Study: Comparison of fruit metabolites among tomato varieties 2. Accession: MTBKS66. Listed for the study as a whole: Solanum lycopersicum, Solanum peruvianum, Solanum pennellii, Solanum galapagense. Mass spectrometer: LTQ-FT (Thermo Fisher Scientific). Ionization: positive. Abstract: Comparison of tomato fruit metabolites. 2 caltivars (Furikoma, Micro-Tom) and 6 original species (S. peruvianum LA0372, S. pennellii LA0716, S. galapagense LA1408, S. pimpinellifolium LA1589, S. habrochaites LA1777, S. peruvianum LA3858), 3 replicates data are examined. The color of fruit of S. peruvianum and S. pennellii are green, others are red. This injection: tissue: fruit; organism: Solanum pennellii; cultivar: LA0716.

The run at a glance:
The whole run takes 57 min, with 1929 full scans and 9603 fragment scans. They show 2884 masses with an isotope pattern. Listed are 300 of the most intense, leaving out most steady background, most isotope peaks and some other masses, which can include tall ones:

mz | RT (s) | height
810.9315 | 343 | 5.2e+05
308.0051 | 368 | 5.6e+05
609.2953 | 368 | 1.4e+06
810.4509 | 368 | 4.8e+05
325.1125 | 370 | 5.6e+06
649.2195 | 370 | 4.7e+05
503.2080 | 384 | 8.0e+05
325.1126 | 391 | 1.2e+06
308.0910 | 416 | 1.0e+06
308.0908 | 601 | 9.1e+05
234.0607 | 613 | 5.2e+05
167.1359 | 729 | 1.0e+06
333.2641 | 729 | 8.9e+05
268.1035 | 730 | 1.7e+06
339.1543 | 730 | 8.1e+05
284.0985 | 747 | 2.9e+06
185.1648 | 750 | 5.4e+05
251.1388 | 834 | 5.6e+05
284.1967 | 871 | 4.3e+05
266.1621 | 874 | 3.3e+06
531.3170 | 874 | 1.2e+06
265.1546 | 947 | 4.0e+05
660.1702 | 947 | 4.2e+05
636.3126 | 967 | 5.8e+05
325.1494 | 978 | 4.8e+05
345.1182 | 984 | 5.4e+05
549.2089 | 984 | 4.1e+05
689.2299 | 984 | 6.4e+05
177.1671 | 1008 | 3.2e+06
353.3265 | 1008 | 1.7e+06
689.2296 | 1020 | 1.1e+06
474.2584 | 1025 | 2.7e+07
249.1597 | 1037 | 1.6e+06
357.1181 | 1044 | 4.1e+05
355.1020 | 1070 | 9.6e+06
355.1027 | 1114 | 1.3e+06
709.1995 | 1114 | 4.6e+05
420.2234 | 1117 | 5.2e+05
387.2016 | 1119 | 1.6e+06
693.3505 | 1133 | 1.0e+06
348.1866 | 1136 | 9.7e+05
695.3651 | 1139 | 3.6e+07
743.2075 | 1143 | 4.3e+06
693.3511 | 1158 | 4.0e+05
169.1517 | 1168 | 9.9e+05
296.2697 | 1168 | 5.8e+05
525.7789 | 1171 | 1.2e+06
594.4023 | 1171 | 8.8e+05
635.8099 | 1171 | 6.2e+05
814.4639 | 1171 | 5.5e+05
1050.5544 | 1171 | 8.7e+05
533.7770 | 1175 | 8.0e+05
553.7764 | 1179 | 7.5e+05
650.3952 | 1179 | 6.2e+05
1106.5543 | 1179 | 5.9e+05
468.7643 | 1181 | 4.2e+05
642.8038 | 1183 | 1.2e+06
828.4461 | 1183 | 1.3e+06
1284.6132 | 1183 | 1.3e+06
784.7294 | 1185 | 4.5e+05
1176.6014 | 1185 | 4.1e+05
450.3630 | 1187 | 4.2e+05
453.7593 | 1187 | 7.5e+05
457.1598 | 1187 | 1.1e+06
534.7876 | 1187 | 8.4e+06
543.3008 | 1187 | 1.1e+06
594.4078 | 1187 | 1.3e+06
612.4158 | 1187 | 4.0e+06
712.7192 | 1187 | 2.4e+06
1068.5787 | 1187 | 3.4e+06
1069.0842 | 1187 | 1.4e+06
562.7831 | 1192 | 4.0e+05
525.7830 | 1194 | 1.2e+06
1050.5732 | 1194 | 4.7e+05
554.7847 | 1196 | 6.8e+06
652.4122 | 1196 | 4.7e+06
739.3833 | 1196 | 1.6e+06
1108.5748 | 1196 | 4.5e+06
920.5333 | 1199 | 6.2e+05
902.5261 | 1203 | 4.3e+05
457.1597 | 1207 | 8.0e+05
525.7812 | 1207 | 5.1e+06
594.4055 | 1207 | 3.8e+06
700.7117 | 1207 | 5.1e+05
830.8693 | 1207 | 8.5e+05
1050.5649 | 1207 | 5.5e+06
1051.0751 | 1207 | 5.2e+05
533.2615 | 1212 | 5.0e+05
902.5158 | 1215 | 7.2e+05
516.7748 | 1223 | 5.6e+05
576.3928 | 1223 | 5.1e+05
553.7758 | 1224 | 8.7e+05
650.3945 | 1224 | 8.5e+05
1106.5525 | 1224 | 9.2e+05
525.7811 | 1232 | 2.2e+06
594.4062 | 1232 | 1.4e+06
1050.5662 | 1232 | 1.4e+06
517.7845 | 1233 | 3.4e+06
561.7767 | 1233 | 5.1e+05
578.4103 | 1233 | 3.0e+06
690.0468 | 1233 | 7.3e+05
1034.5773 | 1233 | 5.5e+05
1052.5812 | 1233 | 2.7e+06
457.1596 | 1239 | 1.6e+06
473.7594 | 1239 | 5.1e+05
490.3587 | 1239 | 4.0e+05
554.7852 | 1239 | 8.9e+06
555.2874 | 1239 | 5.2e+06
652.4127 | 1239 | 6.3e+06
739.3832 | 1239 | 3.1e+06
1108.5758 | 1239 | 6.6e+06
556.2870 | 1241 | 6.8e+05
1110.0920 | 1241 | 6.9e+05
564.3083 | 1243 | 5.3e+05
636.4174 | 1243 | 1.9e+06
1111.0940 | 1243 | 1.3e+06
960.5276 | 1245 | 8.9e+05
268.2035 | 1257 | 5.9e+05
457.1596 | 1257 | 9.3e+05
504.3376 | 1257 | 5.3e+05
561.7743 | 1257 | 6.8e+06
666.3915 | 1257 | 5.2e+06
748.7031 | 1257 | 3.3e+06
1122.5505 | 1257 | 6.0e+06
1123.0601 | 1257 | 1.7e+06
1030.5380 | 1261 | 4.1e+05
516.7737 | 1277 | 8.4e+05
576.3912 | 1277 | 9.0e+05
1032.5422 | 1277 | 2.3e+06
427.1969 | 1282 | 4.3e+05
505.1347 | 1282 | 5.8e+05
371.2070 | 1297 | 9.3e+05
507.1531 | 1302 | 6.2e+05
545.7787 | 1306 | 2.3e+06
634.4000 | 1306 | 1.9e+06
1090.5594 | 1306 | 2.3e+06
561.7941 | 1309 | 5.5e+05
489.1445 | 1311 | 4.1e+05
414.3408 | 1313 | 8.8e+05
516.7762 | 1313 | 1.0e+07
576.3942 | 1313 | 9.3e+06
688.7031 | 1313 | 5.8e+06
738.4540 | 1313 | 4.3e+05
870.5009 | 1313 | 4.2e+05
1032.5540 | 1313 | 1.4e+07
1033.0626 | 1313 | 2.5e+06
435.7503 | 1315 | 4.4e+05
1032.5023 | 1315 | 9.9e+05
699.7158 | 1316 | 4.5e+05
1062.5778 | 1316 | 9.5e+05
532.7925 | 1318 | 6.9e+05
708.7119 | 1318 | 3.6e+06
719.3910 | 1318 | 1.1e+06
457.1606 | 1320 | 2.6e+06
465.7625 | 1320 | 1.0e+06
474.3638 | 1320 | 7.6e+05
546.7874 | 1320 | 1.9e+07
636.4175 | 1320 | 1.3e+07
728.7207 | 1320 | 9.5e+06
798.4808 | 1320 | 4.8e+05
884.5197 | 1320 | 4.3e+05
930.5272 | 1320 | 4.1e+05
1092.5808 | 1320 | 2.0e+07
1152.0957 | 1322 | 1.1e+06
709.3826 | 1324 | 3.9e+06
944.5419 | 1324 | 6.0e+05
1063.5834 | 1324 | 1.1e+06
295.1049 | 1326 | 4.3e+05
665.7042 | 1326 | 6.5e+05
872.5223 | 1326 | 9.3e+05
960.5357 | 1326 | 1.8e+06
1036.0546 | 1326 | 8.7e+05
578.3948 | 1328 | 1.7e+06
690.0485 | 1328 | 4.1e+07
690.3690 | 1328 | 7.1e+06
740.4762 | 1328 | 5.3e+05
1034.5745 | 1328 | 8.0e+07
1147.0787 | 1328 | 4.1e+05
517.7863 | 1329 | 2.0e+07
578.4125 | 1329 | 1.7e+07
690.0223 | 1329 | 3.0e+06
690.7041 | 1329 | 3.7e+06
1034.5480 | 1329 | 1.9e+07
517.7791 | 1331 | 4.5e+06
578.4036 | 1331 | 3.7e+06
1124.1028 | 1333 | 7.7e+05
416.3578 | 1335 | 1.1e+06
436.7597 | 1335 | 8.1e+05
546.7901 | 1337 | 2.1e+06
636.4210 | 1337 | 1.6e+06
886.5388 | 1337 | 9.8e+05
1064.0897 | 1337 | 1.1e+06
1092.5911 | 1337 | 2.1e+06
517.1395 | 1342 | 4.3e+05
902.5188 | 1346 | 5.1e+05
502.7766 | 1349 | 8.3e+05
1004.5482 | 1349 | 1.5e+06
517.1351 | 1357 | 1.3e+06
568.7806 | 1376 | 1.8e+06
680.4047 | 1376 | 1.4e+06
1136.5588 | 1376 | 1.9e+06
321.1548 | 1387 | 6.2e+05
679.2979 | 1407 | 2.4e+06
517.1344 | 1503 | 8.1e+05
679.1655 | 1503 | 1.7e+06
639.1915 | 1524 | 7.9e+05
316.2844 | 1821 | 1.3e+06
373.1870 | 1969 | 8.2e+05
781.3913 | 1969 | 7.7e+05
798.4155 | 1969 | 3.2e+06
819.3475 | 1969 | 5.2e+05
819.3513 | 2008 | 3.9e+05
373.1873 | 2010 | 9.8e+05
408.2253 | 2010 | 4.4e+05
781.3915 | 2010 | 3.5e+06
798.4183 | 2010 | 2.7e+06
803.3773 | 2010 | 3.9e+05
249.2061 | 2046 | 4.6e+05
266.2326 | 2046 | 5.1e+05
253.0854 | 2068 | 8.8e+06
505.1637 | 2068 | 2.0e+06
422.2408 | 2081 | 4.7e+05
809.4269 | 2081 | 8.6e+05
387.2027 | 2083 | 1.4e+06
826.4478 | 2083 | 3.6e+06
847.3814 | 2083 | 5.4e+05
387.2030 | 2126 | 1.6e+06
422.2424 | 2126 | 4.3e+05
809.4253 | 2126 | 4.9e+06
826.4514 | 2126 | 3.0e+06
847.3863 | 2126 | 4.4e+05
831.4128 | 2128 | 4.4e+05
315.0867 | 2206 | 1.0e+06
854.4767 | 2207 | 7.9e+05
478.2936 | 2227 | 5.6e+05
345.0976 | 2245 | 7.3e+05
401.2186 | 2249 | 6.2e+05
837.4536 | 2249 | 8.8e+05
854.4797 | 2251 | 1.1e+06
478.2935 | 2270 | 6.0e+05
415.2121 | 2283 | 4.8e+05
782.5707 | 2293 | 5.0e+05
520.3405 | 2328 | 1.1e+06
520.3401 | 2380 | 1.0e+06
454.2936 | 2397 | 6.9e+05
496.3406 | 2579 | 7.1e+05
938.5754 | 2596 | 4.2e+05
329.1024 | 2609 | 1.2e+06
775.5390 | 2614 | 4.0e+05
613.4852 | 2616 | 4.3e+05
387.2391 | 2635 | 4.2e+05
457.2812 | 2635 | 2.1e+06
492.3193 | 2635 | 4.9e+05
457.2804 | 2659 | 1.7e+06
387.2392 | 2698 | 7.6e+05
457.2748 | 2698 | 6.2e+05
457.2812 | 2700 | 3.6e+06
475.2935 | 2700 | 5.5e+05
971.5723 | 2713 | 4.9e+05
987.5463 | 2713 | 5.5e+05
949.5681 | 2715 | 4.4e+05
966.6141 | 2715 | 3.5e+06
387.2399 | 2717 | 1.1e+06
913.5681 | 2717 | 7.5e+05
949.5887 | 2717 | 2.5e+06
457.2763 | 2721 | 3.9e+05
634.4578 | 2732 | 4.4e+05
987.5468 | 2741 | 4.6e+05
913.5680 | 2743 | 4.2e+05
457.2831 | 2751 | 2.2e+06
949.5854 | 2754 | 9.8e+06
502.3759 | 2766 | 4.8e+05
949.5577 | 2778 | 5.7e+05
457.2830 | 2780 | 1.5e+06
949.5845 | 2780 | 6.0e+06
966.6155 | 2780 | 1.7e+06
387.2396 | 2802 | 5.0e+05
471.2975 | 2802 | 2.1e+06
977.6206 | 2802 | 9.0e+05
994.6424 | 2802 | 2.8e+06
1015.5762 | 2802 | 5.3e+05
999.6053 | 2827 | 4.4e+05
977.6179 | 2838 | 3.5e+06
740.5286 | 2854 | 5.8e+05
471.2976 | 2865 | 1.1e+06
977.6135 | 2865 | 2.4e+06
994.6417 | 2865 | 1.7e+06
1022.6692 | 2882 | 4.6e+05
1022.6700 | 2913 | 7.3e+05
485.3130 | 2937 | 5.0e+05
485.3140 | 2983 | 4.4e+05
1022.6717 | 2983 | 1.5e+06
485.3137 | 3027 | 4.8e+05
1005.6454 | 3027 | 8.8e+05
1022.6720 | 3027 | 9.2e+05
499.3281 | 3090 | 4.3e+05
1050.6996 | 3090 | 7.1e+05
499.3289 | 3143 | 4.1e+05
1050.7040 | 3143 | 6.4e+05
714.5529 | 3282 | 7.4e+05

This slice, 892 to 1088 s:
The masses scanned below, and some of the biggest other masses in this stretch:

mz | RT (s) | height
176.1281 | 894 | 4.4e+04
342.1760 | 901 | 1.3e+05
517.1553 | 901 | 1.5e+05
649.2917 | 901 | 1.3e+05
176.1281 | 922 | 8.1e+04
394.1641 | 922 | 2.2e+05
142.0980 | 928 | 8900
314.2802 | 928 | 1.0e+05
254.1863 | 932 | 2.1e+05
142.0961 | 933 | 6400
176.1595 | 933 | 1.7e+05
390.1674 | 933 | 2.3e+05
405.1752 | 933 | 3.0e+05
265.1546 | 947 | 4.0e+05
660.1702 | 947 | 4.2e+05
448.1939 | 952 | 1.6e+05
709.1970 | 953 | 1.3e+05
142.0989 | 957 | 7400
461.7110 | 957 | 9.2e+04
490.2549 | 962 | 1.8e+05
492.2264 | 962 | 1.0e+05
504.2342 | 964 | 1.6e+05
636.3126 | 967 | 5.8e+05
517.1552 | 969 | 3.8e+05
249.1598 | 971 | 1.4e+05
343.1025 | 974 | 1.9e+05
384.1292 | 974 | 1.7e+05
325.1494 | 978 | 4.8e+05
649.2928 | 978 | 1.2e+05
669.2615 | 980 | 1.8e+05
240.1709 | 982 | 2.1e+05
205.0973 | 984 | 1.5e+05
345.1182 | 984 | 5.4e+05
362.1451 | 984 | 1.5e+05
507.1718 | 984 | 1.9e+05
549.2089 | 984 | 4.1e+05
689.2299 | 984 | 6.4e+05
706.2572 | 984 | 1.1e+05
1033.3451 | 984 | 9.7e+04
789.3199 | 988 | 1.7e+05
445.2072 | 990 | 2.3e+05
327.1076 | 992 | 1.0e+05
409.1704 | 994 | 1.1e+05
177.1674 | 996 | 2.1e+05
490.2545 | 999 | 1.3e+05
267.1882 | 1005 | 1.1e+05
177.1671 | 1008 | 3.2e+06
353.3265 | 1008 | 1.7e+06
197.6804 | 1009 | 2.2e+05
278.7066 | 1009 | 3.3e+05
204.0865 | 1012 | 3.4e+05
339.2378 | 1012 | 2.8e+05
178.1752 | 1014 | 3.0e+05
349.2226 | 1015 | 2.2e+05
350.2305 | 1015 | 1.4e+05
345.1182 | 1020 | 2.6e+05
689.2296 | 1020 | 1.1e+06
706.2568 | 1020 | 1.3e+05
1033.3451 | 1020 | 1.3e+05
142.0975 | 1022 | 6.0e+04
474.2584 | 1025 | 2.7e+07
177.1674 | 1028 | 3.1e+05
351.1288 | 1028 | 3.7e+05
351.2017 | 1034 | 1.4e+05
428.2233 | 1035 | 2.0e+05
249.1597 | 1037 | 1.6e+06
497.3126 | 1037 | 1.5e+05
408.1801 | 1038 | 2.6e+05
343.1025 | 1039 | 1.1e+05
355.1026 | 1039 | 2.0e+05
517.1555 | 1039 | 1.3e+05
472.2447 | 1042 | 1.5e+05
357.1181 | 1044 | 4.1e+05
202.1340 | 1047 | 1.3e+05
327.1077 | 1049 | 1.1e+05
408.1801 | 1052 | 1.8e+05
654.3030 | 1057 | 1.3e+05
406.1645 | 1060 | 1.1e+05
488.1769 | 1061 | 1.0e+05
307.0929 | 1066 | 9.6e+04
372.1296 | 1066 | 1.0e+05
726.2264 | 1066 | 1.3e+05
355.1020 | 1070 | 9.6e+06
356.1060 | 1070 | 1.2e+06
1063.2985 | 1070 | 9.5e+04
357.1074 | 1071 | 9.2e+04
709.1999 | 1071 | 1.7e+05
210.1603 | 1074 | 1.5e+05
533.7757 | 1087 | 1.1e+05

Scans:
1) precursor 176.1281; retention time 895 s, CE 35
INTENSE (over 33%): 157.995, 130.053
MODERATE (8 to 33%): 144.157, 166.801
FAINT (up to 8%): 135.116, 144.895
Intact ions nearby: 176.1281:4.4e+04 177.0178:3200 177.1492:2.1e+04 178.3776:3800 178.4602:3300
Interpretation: Best ion formula, uncertain: C8H18NO3+. Much of the strong signal is not assigned to this ion.

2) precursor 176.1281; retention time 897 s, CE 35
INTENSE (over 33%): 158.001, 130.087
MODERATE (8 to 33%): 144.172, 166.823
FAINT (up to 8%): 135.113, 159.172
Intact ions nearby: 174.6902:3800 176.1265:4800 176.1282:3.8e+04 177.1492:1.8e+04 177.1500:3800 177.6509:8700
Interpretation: Best ion formula, uncertain: C8H18NO3+. Much of the strong signal is not assigned to this ion.

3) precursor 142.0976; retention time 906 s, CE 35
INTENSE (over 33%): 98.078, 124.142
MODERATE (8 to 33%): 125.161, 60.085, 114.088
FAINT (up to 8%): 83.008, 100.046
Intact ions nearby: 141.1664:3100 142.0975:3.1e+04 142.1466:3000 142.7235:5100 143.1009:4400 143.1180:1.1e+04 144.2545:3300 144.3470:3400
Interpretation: Composition C6H12N3O+; not identified further. This scan alone may not settle the call. Much of the strong signal is not assigned to this ion.

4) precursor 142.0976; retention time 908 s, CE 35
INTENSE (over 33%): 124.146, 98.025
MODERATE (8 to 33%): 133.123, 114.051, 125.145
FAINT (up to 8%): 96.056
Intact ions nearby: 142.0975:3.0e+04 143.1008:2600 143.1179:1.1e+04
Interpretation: Composition C6H12N3O+; not identified further. This scan alone may not settle the call. Much of the strong signal is not assigned to this ion.

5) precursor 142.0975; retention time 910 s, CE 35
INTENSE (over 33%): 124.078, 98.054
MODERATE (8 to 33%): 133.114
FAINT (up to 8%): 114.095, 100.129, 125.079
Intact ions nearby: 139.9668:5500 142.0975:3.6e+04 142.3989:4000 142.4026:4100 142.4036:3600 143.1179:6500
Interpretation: Composition C6H12N3O+; not identified further. This scan alone may not settle the call. Much of the strong signal is not assigned to this ion.

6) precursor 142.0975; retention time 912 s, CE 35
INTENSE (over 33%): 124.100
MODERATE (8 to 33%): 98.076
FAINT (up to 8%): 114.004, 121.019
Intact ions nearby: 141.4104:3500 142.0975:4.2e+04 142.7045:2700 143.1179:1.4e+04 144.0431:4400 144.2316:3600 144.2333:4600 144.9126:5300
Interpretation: Composition C6H12N3O+; not identified further. This scan alone may not settle the call. Much of the strong signal is not assigned to this ion.

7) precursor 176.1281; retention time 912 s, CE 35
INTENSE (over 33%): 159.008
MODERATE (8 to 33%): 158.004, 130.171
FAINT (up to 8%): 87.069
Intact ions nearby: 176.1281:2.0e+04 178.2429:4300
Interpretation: Best ion formula, uncertain: C8H18NO3+. Much of the strong signal is not assigned to this ion.

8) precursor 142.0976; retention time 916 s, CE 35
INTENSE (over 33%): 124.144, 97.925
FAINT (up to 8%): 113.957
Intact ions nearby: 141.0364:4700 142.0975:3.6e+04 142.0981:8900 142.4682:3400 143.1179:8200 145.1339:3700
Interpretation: Composition C6H12N3O+; not identified further. This scan alone may not settle the call. Much of the strong signal is not assigned to this ion.

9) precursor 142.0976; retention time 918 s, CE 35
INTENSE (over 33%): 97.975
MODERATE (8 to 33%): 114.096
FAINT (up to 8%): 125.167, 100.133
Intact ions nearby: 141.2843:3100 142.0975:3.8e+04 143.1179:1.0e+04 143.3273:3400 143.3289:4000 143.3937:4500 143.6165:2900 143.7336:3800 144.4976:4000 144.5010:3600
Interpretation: Composition C6H12N3O+; not identified further. This scan alone may not settle the call. Much of the strong signal is not assigned to this ion.

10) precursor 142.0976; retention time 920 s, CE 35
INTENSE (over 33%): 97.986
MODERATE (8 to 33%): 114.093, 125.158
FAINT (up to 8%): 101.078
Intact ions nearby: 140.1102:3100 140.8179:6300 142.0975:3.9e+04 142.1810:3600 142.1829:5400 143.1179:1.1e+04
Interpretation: Composition C6H12N3O+; not identified further. This scan alone may not settle the call. Much of the strong signal is not assigned to this ion.

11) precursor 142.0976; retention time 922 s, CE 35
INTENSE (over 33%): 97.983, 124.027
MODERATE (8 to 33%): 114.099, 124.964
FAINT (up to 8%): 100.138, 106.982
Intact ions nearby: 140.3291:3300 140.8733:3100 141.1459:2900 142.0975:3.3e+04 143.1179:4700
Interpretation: Composition C6H12N3O+; not identified further. This scan alone may not settle the call. Much of the strong signal is not assigned to this ion.

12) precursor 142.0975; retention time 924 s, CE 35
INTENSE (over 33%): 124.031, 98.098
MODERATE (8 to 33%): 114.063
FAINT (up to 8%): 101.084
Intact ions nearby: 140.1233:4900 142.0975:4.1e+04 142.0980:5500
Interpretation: Composition C6H12N3O+; not identified further. This scan alone may not settle the call. Much of the strong signal is not assigned to this ion.

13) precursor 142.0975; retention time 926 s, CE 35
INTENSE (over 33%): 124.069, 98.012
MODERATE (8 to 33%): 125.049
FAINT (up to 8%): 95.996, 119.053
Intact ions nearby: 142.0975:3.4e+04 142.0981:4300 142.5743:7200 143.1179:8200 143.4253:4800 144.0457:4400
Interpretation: Best ion formula, uncertain: C6H12N3O+. This scan alone may not settle the call. Much of the strong signal is not assigned to this ion.

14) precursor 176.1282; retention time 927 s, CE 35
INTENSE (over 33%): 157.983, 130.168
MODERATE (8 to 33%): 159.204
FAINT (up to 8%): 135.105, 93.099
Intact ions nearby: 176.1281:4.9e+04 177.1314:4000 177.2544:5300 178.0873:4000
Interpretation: Best ion formula, uncertain: C8H18NO3+. Much of the strong signal is not assigned to this ion.

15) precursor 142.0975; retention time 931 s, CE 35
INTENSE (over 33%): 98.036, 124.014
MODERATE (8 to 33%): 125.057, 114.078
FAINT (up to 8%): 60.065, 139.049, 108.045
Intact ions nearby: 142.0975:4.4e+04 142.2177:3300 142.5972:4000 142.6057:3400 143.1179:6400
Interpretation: Best ion formula, uncertain: C6H12N3O+. This scan alone may not settle the call. (p = 0.76).
Ranked candidates for C6H11N3O [M+H]+: 0.11 Histidinol, NC(CO)Cc1c[nH]cn1; 0.89 something else
Annotated peaks: 98.036: C3H4N3O+ (C3H8 lost)

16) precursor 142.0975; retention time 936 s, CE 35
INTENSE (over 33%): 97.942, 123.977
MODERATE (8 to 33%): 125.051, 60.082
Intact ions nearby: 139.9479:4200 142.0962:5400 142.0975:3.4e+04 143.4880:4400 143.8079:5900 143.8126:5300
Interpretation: Best ion formula, uncertain: C6H12N3O+. This scan alone may not settle the call. Much of the strong signal is not assigned to this ion.

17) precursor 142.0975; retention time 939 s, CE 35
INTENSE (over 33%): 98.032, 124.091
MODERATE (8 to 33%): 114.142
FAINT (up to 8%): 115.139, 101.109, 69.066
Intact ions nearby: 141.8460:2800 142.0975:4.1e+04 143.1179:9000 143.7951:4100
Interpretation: Best ion formula, uncertain: C6H12N3O+. This scan alone may not settle the call. Much of the strong signal is not assigned to this ion.

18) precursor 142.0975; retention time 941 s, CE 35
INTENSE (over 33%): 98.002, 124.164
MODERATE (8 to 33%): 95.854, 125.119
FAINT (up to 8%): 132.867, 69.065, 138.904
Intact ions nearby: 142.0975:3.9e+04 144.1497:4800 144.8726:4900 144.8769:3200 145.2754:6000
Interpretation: Best ion formula, uncertain: C6H12N3O+. This scan alone may not settle the call. Much of the strong signal is not assigned to this ion.

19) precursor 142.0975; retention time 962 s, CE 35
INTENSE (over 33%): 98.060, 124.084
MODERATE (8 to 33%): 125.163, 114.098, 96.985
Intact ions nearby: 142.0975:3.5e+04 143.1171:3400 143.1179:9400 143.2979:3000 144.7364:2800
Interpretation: Best ion formula, uncertain: C6H12N3O+.

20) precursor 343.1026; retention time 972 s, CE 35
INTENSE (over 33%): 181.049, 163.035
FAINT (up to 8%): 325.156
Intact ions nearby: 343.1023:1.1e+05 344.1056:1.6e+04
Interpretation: Tentatively Caffeic acid hexoside, O=C(C=Cc1ccc(O)c(O)c1)OC1OC(CO)C(O)C(O)C1O or a related isomer (C15H18O9, [M+H]+). (p = 0.52).
Ranked candidates for C15H18O9 [M+H]+: 0.34 Caffeic acid hexoside, O=C(C=Cc1ccc(O)c(O)c1)OC1OC(CO)C(O)C(O)C1O; 0.08 Glucocaffeic acid, O=C(O)C=Cc1ccc(OC2OC(CO)C(O)C(O)C2O)c(O)c1; 0.58 something else
Annotated peaks: 181.049: C9H9O4+ (C6H10O5 lost)

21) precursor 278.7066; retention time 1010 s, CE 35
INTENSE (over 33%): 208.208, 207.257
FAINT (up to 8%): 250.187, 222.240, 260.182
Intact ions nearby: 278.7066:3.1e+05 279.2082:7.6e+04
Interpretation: Reads as multiply charged ion. Another ion of the same compound would help confirm this. (p = 0.90)

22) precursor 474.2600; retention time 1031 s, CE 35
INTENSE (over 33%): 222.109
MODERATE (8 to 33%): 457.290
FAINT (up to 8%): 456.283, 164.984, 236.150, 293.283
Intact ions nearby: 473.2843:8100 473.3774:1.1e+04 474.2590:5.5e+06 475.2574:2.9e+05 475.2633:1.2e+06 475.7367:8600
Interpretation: Tentatively Di-dihydrocaffeoyl spermidine, O=C(CCc1ccc(O)c(O)c1)NCCCCNCCCNC(=O)CCc1ccc(O)c(O)c1 or a related isomer (C25H35N3O6, [M+H]+). (p = 0.52).
Ranked candidates for C25H35N3O6 [M+H]+: 0.44 Di-dihydrocaffeoyl spermidine, O=C(CCc1ccc(O)c(O)c1)NCCCCNCCCNC(=O)CCc1ccc(O)c(O)c1; 0.56 something else
Annotated peaks: 222.109: C7H16N3O5+; 236.150: C10H22NO5+

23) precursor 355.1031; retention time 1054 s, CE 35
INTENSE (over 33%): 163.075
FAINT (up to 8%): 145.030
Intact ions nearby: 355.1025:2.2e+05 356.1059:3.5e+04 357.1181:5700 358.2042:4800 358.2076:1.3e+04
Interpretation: Likely Chlorogenic Acid, O=C(C=Cc1ccc(O)c(O)c1)OC1CC(O)(C(=O)O)CC(O)C1O or a close isomer (C16H18O9, [M+H]+). This scan alone may not settle the call. (p = 0.81).
Ranked candidates for C16H18O9 [M+H]+: 0.43 Chlorogenic Acid, O=C(C=Cc1ccc(O)c(O)c1)OC1CC(O)(C(=O)O)CC(O)C1O; 0.10 Cryptochlorogenic acid, O=C(C=Cc1ccc(O)c(O)c1)OC1C(O)CC(O)(C(=O)O)CC1O; 0.08 1-Caffeoylquinic acid, O=C(C=Cc1ccc(O)c(O)c1)OC1(C(=O)O)CC(O)C(O)C(O)C1; 0.03 O=C(C=Cc1ccc(O)c(O)c1)OC1CC(O)C(C(=O)O)C(O)C1O; 0.03 O=C(C=Cc1ccc(O)c(O)c1)OC(=O)C1(O)CC(O)C(O)C(O)C1; 0.33 something else
Annotated peaks: 163.075: C10H11O2+ (C6H8O7 lost)

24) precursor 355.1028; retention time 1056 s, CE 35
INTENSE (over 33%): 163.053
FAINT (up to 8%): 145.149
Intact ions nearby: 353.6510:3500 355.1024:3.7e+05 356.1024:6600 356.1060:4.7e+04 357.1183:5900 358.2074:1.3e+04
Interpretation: Likely Chlorogenic Acid, O=C(C=Cc1ccc(O)c(O)c1)OC1CC(O)(C(=O)O)CC(O)C1O or a close isomer (C16H18O9, [M+H]+). This scan alone may not settle the call. (p = 0.81).
Ranked candidates for C16H18O9 [M+H]+: 0.43 Chlorogenic Acid, O=C(C=Cc1ccc(O)c(O)c1)OC1CC(O)(C(=O)O)CC(O)C1O; 0.10 Cryptochlorogenic acid, O=C(C=Cc1ccc(O)c(O)c1)OC1C(O)CC(O)(C(=O)O)CC1O; 0.08 1-Caffeoylquinic acid, O=C(C=Cc1ccc(O)c(O)c1)OC1(C(=O)O)CC(O)C(O)C(O)C1; 0.03 O=C(C=Cc1ccc(O)c(O)c1)OC1CC(O)C(C(=O)O)C(O)C1O; 0.03 O=C(C=Cc1ccc(O)c(O)c1)OC(=O)C1(O)CC(O)C(O)C(O)C1; 0.33 something else
Annotated peaks: 163.053: C13H7+

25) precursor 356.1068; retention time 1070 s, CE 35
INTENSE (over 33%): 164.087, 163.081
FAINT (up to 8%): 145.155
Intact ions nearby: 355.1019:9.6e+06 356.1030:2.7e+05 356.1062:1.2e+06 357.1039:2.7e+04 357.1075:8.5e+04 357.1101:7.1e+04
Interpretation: Composition C16H19O9+; not identified further. The selected precursor is its M+1 isotope peak.

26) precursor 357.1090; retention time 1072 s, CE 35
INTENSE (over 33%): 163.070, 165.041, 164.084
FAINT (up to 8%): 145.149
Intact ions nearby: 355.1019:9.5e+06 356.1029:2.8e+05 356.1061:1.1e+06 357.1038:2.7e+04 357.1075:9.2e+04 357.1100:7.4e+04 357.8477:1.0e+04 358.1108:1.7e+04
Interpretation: Best ion formula, uncertain: C16H19O9+. The selected precursor is its M+2 isotope peak. The spectrum may be mixed.

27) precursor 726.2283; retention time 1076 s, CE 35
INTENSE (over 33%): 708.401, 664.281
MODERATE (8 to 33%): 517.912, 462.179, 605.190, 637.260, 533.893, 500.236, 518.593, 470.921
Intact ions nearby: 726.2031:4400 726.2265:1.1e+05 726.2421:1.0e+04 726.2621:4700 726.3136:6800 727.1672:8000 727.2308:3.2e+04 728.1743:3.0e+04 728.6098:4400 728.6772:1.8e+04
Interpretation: Best ion formula, uncertain: C32H40NO18+. Another ion of the same compound would help confirm this. Much of the strong signal is not assigned to this ion.

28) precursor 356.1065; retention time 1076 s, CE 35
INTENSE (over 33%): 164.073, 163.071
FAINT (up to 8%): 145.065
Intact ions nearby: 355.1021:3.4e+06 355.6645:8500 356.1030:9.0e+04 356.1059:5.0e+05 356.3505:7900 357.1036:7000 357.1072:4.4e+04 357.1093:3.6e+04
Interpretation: Composition C16H19O9+; not identified further. The selected precursor is its M+1 isotope peak.

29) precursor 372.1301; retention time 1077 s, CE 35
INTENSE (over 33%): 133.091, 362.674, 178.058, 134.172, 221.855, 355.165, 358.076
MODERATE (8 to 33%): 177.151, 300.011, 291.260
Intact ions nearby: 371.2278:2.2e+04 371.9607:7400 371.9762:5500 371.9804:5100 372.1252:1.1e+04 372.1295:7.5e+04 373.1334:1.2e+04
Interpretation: Best ion formula, uncertain: C16H22NO9+. Another ion of the same compound would help confirm this. Much of the strong signal is not assigned to this ion.

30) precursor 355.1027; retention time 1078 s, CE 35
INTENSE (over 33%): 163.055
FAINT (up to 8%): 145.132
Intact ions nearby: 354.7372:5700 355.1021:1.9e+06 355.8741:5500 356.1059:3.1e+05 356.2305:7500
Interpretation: Likely Chlorogenic Acid, O=C(C=Cc1ccc(O)c(O)c1)OC1CC(O)(C(=O)O)CC(O)C1O or a close isomer (C16H18O9, [M+H]+). This scan alone may not settle the call. (p = 0.81).
Ranked candidates for C16H18O9 [M+H]+: 0.43 Chlorogenic Acid, O=C(C=Cc1ccc(O)c(O)c1)OC1CC(O)(C(=O)O)CC(O)C1O; 0.10 Cryptochlorogenic acid, O=C(C=Cc1ccc(O)c(O)c1)OC1C(O)CC(O)(C(=O)O)CC1O; 0.08 1-Caffeoylquinic acid, O=C(C=Cc1ccc(O)c(O)c1)OC1(C(=O)O)CC(O)C(O)C(O)C1; 0.03 O=C(C=Cc1ccc(O)c(O)c1)OC1CC(O)C(C(=O)O)C(O)C1O; 0.03 O=C(C=Cc1ccc(O)c(O)c1)OC(=O)C1(O)CC(O)C(O)C(O)C1; 0.33 something else
Annotated peaks: 163.055: C13H7+

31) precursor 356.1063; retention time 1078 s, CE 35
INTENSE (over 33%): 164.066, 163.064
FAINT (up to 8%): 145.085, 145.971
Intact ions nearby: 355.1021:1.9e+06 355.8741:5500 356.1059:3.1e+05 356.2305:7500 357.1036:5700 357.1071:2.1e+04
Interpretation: Composition C16H19O9+; not identified further. The selected precursor is its M+1 isotope peak.

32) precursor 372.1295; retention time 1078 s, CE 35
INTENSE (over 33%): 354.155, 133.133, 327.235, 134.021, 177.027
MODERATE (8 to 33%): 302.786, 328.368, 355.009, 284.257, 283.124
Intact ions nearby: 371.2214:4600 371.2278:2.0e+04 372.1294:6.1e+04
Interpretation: Best ion formula, uncertain: C16H22NO9+. Another ion of the same compound would help confirm this. Much of the strong signal is not assigned to this ion.

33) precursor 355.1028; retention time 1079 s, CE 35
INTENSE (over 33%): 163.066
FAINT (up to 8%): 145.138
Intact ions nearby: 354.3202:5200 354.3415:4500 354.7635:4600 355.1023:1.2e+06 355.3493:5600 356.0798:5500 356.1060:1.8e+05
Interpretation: Composition C16H19O9+; not identified further. This scan alone may not settle the call. Much of the strong signal is not assigned to this ion.

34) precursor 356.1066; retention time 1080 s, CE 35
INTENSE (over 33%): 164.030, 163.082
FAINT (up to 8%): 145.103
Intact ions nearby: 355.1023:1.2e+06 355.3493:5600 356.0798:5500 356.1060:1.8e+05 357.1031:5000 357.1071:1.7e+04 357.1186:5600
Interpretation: Likely Chlorogenic Acid, O=C(C=Cc1ccc(O)c(O)c1)OC1CC(O)(C(=O)O)CC(O)C1O or a close isomer (C16H18O9, [M+H]+). The selected precursor is its M+1 isotope peak. (p = 0.81)

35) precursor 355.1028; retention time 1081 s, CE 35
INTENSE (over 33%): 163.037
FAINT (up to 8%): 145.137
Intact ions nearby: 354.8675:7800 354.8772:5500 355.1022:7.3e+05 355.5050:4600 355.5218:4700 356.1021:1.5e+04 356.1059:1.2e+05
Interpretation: Composition C16H19O9+; not identified further. This scan alone may not settle the call. Much of the strong signal is not assigned to this ion.

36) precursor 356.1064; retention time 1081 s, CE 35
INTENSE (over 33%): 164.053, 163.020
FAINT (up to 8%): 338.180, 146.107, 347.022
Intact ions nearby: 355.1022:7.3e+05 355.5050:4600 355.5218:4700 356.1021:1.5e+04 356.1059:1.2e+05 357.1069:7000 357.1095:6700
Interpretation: Composition C16H19O9+; not identified further. The selected precursor is its M+1 isotope peak.

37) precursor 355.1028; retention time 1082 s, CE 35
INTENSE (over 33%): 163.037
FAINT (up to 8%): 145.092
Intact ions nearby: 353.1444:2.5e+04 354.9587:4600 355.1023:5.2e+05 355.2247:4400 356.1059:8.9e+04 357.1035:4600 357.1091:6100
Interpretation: Composition C16H19O9+; not identified further. This scan alone may not settle the call. Much of the strong signal is not assigned to this ion.

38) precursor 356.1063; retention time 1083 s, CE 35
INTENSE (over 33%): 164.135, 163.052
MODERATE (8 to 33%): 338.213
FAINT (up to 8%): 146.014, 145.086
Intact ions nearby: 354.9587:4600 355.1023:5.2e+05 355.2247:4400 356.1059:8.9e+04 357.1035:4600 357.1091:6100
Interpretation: Composition C16H19O9+; not identified further. The selected precursor is its M+1 isotope peak.

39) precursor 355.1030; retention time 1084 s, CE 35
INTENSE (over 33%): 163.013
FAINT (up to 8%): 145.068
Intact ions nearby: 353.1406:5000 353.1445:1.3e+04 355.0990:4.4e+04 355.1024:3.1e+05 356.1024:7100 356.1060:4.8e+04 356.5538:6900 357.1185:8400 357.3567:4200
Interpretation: Composition C16H19O9+; not identified further. This scan alone may not settle the call. Much of the strong signal is not assigned to this ion.

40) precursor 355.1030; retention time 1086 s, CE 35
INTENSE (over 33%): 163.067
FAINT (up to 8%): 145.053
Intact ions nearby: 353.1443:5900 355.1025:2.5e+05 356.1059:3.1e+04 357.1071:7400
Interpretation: Composition C16H19O9+; not identified further. This scan alone may not settle the call. Much of the strong signal is not assigned to this ion.

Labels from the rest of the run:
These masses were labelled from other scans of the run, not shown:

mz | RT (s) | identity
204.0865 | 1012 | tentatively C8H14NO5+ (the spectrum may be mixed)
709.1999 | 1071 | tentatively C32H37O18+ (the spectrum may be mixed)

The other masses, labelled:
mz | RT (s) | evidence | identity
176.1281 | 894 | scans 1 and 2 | tentatively C8H18NO3+ (the spectrum may be mixed)
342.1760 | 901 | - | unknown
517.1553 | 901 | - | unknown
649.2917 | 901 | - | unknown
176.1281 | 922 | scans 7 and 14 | tentatively C8H18NO3+ (the spectrum may be mixed)
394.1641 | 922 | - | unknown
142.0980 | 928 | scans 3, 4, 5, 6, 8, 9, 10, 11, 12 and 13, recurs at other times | probably C6H12N3O+ (the spectrum may be mixed) (perhaps background, or a peak's tail)
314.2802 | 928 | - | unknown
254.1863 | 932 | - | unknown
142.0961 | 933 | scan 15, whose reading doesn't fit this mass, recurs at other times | unknown (perhaps background, or a peak's tail)
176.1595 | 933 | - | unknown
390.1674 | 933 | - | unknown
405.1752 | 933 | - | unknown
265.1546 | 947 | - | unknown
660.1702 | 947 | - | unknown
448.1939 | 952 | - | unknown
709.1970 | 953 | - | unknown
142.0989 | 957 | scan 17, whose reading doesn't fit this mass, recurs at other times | unknown (perhaps background, or a peak's tail)
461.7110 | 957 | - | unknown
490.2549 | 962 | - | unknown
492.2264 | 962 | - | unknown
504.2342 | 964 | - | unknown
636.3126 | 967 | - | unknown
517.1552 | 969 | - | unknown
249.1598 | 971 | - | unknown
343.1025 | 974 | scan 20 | tentatively Caffeic acid hexoside or an isomer, C15H18O9 [M+H]+
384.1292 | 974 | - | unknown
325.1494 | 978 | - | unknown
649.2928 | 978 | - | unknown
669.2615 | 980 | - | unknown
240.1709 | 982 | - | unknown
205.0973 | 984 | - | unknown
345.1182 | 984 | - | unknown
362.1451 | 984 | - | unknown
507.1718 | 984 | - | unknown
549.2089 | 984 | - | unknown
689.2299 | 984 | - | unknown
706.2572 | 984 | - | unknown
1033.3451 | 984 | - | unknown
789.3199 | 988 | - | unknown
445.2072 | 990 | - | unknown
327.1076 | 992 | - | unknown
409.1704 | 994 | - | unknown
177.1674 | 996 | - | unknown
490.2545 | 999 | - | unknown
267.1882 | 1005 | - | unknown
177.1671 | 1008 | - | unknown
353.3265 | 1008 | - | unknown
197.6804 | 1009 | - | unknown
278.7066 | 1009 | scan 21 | probably a multiply charged ion
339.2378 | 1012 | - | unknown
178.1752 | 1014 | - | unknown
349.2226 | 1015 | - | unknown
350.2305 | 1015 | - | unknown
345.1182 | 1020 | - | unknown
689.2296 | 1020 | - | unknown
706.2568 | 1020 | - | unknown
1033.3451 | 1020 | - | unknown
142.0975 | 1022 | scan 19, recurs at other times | tentatively C6H12N3O+ (perhaps background, or a peak's tail)
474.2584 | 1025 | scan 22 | tentatively Di-dihydrocaffeoyl spermidine or an isomer, C25H35N3O6 [M+H]+
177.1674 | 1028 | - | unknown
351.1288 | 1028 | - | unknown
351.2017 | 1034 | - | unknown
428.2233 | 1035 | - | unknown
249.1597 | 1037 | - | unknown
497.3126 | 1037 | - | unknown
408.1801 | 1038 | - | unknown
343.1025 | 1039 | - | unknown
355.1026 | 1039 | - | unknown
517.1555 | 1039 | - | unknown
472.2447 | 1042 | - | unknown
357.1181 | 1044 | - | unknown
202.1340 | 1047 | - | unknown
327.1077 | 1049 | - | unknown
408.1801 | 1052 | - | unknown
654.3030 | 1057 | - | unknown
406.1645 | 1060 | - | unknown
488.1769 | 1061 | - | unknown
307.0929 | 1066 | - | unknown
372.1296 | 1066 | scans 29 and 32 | tentatively C16H22NO9+ (the spectrum may be mixed)
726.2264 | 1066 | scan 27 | tentatively C32H40NO18+ (the spectrum may be mixed)
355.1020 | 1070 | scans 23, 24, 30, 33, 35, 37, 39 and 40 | likely Chlorogenic Acid or an isomer, C16H18O9 [M+H]+
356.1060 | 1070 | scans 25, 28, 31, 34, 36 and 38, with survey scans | probably an isotope peak of 355.1020
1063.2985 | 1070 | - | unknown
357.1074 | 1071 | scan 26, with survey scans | probably an isotope peak of 355.1020
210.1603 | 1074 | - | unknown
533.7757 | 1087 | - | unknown